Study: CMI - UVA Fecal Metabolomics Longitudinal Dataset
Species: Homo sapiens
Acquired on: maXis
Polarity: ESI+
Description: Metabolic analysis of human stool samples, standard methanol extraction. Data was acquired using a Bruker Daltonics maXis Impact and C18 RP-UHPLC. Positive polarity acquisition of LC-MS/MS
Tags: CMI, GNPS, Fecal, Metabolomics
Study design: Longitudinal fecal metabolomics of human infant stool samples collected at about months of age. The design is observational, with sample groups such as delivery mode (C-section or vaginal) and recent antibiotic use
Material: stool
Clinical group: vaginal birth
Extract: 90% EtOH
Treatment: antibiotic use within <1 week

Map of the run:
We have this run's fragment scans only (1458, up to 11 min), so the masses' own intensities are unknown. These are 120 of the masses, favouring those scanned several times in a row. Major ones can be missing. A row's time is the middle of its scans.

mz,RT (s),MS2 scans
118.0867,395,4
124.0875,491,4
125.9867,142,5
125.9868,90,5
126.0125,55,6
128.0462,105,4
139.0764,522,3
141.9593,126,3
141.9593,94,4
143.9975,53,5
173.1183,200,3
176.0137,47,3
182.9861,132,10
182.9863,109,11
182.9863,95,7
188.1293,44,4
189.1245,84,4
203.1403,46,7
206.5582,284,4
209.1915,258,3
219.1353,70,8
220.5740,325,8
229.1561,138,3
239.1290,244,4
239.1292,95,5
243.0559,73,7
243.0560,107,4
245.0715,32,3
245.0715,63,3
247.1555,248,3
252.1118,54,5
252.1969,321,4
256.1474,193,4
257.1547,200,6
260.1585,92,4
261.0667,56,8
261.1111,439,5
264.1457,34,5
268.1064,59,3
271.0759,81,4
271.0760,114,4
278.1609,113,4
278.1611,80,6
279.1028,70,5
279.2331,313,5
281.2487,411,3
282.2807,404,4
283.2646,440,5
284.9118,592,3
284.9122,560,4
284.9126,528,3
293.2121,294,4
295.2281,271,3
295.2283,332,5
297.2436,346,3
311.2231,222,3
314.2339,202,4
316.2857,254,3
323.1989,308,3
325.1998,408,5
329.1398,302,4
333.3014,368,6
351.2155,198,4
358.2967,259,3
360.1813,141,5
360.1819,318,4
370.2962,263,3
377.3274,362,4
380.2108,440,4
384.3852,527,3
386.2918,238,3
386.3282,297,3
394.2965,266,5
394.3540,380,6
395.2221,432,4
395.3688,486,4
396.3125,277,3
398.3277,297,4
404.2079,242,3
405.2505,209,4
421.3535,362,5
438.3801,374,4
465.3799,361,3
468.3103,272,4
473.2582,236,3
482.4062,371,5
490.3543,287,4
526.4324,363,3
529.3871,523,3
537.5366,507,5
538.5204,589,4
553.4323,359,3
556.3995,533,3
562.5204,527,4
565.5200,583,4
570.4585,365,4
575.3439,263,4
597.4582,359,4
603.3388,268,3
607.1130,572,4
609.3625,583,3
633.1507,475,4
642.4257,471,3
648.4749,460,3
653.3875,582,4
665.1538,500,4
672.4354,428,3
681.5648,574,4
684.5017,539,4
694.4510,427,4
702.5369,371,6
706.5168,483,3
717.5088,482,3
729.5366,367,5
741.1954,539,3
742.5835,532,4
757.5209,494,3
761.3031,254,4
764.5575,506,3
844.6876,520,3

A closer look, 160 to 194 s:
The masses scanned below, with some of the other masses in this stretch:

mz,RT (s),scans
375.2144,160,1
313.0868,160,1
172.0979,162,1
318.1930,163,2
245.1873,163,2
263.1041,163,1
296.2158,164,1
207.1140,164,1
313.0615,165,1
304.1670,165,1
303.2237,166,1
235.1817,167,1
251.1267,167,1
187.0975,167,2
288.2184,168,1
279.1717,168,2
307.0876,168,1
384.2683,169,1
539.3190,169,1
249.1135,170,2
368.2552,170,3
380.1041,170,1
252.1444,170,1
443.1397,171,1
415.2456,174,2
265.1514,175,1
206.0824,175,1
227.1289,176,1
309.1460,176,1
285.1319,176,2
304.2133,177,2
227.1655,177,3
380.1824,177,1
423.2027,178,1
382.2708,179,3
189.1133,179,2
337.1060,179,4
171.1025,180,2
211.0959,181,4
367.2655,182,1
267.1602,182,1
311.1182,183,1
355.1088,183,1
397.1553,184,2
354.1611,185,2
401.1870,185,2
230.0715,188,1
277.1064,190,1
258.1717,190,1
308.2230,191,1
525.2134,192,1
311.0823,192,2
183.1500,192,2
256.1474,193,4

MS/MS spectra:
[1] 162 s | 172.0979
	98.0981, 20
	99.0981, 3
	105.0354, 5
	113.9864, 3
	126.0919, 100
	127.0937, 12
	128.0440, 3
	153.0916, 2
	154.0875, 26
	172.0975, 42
Best ion formula, uncertain: C8H14NO3+. This spectrum alone may not be enough to confirm it. Estimated probability 0.72.
Annotated peaks:
126.0919 = C7H12NO+
154.0875 = C8H12NO2+
172.0975 = precursor

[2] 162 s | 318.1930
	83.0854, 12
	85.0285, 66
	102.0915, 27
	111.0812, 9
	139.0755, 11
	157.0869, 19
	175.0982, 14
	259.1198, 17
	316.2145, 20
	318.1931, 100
Level 3: CAR 8:1;O2 | C15H27NO6 | [M+H]+.
Annotated peaks:
83.0854 = C6H11+
85.0285 = C4H5O2+
102.0915 = C5H12NO+
111.0812 = C7H11O+
139.0755 = C8H11O2+
157.0869 = C8H13O3+
175.0982 = C8H15O4+
259.1198 = C12H19O6+
318.1931 = precursor

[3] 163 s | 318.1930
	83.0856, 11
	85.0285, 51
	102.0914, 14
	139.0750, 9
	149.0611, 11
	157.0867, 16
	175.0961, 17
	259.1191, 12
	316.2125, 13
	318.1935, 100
A weak lead: CAR 8:1;O2, C15H27NO6, [M+H]+. Estimated probability 0.66.
Annotated peaks:
83.0856 = C6H11+
85.0285 = C4H5O2+
102.0914 = C5H12NO+
139.0750 = C8H11O2+
149.0611 = C9H9O2+
157.0867 = C8H13O3+
259.1191 = C12H19O6+
318.1935 = precursor

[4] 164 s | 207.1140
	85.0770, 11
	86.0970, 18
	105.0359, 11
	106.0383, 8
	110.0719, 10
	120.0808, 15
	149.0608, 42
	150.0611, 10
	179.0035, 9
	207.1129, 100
Likely formula C11H14N2O2 ([M+H]+, ion C11H15N2O2+).

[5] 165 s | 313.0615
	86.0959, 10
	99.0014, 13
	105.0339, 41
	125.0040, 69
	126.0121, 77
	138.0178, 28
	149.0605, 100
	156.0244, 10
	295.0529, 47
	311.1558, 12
Fragments with one fitting formula: 86.0959 C5H12N+.

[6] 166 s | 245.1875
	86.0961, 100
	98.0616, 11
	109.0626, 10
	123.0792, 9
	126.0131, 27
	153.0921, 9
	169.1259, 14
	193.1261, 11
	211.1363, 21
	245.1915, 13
Best ion formula, uncertain: C12H25N2O3+. Estimated probability 0.86. Class: Carboxylic acids and derivatives.
Annotated peaks:
86.0961 = C5H12N+
153.0921 = C9H13O2+
Ranked candidates for C12H24N2O3 [M+H]+:
Leucylleucine, CC(C)CC(N)C(=O)NC(CC(C)C)C(=O)O 22%
H-Leu-Ile-OH, CCC(C)C(NC(=O)C(N)CC(C)C)C(=O)O 4%
other 74%

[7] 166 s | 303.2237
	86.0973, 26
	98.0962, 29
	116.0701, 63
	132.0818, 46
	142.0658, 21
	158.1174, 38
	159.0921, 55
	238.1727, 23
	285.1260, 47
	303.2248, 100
Fragments with one fitting formula: 98.0962 C6H12N+, 86.0973 C5H12N+. Possible markers: 86.0973 (leucine or isoleucine immonium).

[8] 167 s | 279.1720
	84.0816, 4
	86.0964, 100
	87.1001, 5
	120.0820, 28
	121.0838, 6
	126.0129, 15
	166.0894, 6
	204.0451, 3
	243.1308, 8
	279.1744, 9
[M+H]+ of C15H22N2O3; a weak lead is H-Ile-Phe, CCC(C)C(N)C(=O)NC(Cc1ccccc1)C(=O)O or something close to it. Estimated probability 0.69. Class: Carboxylic acids and derivatives. This scan alone may not settle the call.
Annotated peaks:
84.0816 = C5H10N+
86.0964 = C5H12N+
120.0820 = C8H10N+
279.1744 = precursor
Ranked candidates for C15H22N2O3 [M+H]+:
H-Ile-Phe, CCC(C)C(N)C(=O)NC(Cc1ccccc1)C(=O)O 26%
H-Leu-Phe-OH, CC(C)CC(N)C(=O)NC(Cc1ccccc1)C(=O)O 16%
other 58%

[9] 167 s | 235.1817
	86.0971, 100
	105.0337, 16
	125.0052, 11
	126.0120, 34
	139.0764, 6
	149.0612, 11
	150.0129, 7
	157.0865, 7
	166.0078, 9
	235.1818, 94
Likely formula C14H22N2O ([M+H]+, ion C14H23N2O+). Estimated probability 0.86.
Annotated peaks:
86.0971 = C5H12N+
105.0337 = C7H5O+
235.1818 = precursor
Ranked candidates for C14H22N2O [M+H]+:
N-(2-phenylethyl)-2-(propylamino)propanamide, CCCNC(C)C(=O)NCCc1ccccc1 11%
other 89%

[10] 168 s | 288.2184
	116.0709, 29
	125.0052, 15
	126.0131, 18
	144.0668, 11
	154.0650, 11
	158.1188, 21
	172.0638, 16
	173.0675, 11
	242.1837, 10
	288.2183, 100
Best ion formula, uncertain: C15H30NO4+.

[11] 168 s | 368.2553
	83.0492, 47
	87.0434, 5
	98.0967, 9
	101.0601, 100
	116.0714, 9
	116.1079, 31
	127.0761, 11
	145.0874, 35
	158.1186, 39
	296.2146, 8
Best ion formula, uncertain: C19H34N3O4+. This scan alone may not settle the call. Estimated probability 0.69.
Annotated peaks:
83.0492 = C5H7O+
98.0967 = C6H12N+
101.0601 = C5H9O2+
116.0714 = C5H10NO2+
116.1079 = C6H14NO+
127.0761 = C7H11O2+
145.0874 = C7H13O3+
158.1186 = C8H16NO2+
296.2146 = C19H26N3+

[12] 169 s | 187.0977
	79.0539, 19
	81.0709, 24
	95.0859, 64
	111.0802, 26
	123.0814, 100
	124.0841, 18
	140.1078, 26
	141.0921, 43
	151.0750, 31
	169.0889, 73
Likely formula C9H14O4 ([M+H]+, ion C9H15O4+). Estimated probability 0.90.
Annotated peaks:
79.0539 = C6H7+
81.0709 = C6H9+
95.0859 = C7H11+
111.0802 = C7H11O+
123.0814 = C8H11O+
141.0921 = C8H13O2+

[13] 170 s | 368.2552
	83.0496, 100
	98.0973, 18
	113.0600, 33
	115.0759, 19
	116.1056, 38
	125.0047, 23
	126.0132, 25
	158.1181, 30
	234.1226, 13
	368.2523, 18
Likely formula C19H33N3O4 ([M+H]+, ion C19H34N3O4+). This scan alone may not settle the call. Estimated probability 0.74.
Annotated peaks:
83.0496 = C5H7O+
98.0973 = C6H12N+
113.0600 = C6H9O2+
115.0759 = C6H11O2+
158.1181 = C8H16NO2+
368.2523 = precursor

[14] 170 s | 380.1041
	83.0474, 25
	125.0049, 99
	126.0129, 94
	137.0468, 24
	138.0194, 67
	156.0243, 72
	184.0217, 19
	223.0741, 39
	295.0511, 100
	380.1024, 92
Unknown.

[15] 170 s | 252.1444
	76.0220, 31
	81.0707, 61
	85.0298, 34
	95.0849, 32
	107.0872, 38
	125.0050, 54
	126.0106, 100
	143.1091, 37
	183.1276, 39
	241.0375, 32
Fragments with one fitting formula: 81.0707 C6H9+.

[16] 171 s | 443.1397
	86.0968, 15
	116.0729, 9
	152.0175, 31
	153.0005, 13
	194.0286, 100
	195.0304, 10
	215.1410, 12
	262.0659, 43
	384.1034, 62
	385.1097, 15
Fragments with one fitting formula: 86.0968 C5H12N+. Possible markers: 86.0968 (leucine or isoleucine immonium). Formula candidates: C21H23N4O5S+ 0.21.

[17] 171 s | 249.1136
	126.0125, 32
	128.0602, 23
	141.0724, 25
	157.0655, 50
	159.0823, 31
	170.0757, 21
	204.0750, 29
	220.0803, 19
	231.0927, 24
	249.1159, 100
Unassigned.

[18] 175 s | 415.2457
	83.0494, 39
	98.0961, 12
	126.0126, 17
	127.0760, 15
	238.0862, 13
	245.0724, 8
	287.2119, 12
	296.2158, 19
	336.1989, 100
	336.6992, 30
Fragments with one fitting formula: 98.0961 C6H12N+. Formula candidates: C21H39N2O2S2+ 0.09.

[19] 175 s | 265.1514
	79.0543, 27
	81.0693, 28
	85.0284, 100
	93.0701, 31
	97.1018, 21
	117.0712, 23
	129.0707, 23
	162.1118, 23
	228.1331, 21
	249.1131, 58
Fragments with one fitting formula: 97.1018 C7H13+, 93.0701 C7H9+, 85.0284 C4H5O2+, 79.0543 C6H7+.

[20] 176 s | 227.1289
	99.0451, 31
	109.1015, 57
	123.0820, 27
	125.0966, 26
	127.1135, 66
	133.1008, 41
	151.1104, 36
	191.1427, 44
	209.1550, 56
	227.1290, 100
The ion is C12H19O4+. This scan alone may not settle the call.

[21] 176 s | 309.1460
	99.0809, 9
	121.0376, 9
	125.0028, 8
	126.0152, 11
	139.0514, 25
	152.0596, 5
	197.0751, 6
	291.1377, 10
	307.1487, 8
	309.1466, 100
Best ion formula, uncertain: C15H21N2O5+.

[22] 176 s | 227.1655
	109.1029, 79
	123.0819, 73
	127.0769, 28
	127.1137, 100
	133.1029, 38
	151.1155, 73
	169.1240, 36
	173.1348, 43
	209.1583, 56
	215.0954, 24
The ion is C13H23O3+. Some main peaks are unassigned, so the spectrum may be mixed.

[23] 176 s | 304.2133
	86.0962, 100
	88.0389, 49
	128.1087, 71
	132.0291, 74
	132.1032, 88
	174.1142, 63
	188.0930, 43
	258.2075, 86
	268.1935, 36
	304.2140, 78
Best ion formula, uncertain: C15H30NO5+. Estimated probability 0.58.
Annotated peaks:
86.0962 = C5H12N+
88.0389 = C3H6NO2+
132.0291 = C4H6NO4+
132.1032 = C6H14NO2+
174.1142 = C8H16NO3+
188.0930 = C8H14NO4+
258.2075 = C14H28NO3+
268.1935 = C15H26NO3+
304.2140 = precursor

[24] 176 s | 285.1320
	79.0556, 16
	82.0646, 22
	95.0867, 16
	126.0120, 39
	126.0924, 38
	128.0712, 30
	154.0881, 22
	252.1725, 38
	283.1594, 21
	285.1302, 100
The ion is C12H22NaO6+. Another ion of the same compound would help confirm this. Some main peaks are unassigned, so the spectrum may be mixed.

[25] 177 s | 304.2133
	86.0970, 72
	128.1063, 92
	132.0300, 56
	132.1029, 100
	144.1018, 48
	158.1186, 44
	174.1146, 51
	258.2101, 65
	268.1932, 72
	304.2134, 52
Best ion formula, uncertain: C15H30NO5+. Estimated probability 0.88.
Annotated peaks:
86.0970 = C5H12N+
132.0300 = C4H6NO4+
132.1029 = C6H14NO2+
144.1018 = C7H14NO2+
158.1186 = C8H16NO2+
268.1932 = C15H26NO3+
304.2134 = precursor
Ranked candidates for C15H29NO5 [M+H]+:
CC(C)CC(NC(=O)CC(O)CCCCCCO)C(=O)O (in silico) 8%
CC(C)CC(NC(=O)CC(O)CCCCC(C)O)C(=O)O (in silico) 4%
other 88%

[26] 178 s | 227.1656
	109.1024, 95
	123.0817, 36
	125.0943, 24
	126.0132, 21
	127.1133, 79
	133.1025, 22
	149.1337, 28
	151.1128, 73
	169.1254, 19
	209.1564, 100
Likely formula C13H22O3 ([M+H]+, ion C13H23O3+).

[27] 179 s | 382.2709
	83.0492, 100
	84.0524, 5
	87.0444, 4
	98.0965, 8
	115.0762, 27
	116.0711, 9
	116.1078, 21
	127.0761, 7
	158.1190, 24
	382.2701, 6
Formula candidates: C20H36N3O4+ 0.59. If right, neutral C20H35N3O4, [M+H]+. If C20H36N3O4+: assigned product ions: 158.1190 C8H16NO2+, 127.0761 C7H11O2+, 116.1078 C6H14NO+, 116.0711 C5H10NO2+, 115.0762 C6H11O2+, 98.0965 C6H12N+, 83.0492 C5H7O+.

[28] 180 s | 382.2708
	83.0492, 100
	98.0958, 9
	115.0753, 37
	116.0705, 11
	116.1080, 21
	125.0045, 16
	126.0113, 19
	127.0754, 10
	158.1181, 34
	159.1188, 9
Fragments with one fitting formula: 116.1080 C6H14NO+, 116.0705 C5H10NO2+. Formula candidates: C20H36N3O4+ 0.42.

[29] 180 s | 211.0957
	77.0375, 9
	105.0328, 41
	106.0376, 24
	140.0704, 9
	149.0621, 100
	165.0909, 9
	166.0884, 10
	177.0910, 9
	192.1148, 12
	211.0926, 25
The ion is C11H15O4+. This scan alone may not settle the call. Some main peaks are unassigned, so the spectrum may be mixed.

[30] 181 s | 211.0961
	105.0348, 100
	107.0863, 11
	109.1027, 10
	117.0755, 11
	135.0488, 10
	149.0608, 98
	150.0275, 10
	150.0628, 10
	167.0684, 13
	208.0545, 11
[M+H]+ of C11H14O4, probably 2-(2-Hydroxyethoxy)ethyl benzoate, O=C(OCCOCCO)c1ccccc1. Estimated probability 0.71. Class: Benzene and substituted derivatives. This scan alone may not settle the call.
Annotated peaks:
105.0348 = C7H5O+ benzoyl
107.0863 = C8H11+
149.0608 = C9H9O2+ (piece *CCOC(=O)c1ccccc1)
Ranked candidates for C11H14O4 [M+H]+:
2-(2-Hydroxyethoxy)ethyl benzoate, O=C(OCCOCCO)c1ccccc1 71%
other 29%

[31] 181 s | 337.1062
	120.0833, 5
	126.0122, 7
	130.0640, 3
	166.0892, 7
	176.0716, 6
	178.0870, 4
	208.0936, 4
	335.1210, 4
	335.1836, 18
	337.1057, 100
Best ion formula, uncertain: C18H18NaO5+. This scan alone may not settle the call.

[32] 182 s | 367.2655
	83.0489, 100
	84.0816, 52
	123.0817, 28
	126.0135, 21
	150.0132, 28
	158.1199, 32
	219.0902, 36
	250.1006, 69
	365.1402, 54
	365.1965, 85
Fragments with one fitting formula: 123.0817 C8H11O+, 84.0816 C5H10N+. Possible markers: 84.0816 (lysine or pipecolate immonium).

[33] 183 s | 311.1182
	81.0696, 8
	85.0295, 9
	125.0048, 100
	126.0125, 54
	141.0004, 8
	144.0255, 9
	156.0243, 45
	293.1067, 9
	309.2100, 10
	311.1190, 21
Fragments with one fitting formula: 85.0295 C4H5O2+, 81.0696 C6H9+. Formula candidates: C13H19N4O3S+ 0.20.

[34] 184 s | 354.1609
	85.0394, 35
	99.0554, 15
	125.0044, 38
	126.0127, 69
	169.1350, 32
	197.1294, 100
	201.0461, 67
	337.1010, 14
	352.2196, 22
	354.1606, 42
Fragments with one fitting formula: 169.1350 C9H17N2O+, 99.0554 C4H7N2O+, 85.0394 C3H5N2O+. Formula candidates: C15H24N5O3S+ 0.44.

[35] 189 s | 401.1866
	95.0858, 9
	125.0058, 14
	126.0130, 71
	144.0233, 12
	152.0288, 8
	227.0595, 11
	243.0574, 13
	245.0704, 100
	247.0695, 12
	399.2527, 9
Fragments with one fitting formula: 95.0858 C7H11+.

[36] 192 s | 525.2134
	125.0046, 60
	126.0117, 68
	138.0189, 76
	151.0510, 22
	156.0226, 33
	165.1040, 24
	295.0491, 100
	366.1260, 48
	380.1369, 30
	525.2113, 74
Unassigned.

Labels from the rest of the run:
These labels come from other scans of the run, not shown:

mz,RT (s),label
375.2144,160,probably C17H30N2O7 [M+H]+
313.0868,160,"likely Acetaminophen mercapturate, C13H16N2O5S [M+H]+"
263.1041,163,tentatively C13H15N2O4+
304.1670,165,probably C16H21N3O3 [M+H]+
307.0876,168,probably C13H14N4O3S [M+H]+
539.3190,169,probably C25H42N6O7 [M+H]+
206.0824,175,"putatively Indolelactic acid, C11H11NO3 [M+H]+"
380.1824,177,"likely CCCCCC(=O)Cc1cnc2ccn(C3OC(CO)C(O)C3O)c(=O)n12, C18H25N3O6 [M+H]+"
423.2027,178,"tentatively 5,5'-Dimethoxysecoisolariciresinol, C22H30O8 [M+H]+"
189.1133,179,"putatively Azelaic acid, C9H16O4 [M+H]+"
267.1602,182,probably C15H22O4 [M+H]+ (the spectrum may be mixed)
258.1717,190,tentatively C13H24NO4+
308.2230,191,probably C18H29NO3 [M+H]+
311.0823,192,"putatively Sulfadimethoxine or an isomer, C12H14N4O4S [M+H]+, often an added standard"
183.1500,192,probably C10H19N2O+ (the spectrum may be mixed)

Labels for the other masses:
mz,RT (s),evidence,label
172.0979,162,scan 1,tentatively C8H14NO3+
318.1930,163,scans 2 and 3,"CAR 8:1;O2, C15H27NO6 [M+H]+"
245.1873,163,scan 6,tentatively C12H25N2O3+
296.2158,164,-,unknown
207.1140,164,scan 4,probably C11H14N2O2 [M+H]+
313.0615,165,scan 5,unknown
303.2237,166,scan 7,unknown
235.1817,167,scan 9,probably C14H22N2O [M+H]+
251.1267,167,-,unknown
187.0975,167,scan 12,probably C9H14O4 [M+H]+
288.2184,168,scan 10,tentatively C15H30NO4+
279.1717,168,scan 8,"tentatively H-Ile-Phe or an isomer, C15H22N2O3 [M+H]+"
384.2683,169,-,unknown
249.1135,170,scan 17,unknown
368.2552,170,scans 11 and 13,probably C19H33N3O4 [M+H]+
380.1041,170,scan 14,unknown
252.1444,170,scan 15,unknown
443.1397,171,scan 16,unknown
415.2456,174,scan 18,unknown
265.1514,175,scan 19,unknown
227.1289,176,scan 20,probably C12H19O4+
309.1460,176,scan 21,tentatively C15H21N2O5+
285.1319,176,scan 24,probably C12H22NaO6+ (the spectrum may be mixed)
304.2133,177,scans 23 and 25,tentatively C15H30NO5+
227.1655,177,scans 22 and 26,probably C13H22O3 [M+H]+
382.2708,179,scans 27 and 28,unknown
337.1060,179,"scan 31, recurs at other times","tentatively C18H18NaO5+ (perhaps background, or a peak's tail)"
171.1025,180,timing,probably [M+H-H2O]+ of the molecule that gives 189.1133 (putatively Azelaic acid)
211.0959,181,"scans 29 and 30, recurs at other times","likely 2-(2-Hydroxyethoxy)ethyl benzoate, C11H14O4 [M+H]+, usually a lab contaminant (perhaps background, or a peak's tail)"
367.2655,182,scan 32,unknown
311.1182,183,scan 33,unknown
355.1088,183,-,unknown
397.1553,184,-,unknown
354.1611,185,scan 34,unknown
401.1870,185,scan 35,unknown
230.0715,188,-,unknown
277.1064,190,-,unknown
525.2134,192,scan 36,unknown
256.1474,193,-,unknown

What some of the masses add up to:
- At 179 s, 2 masses probably come from one molecule, putatively Azelaic acid (C9H16O4): 189.1133 [M+H]+ and 171.1025 [M+H-H2O]+.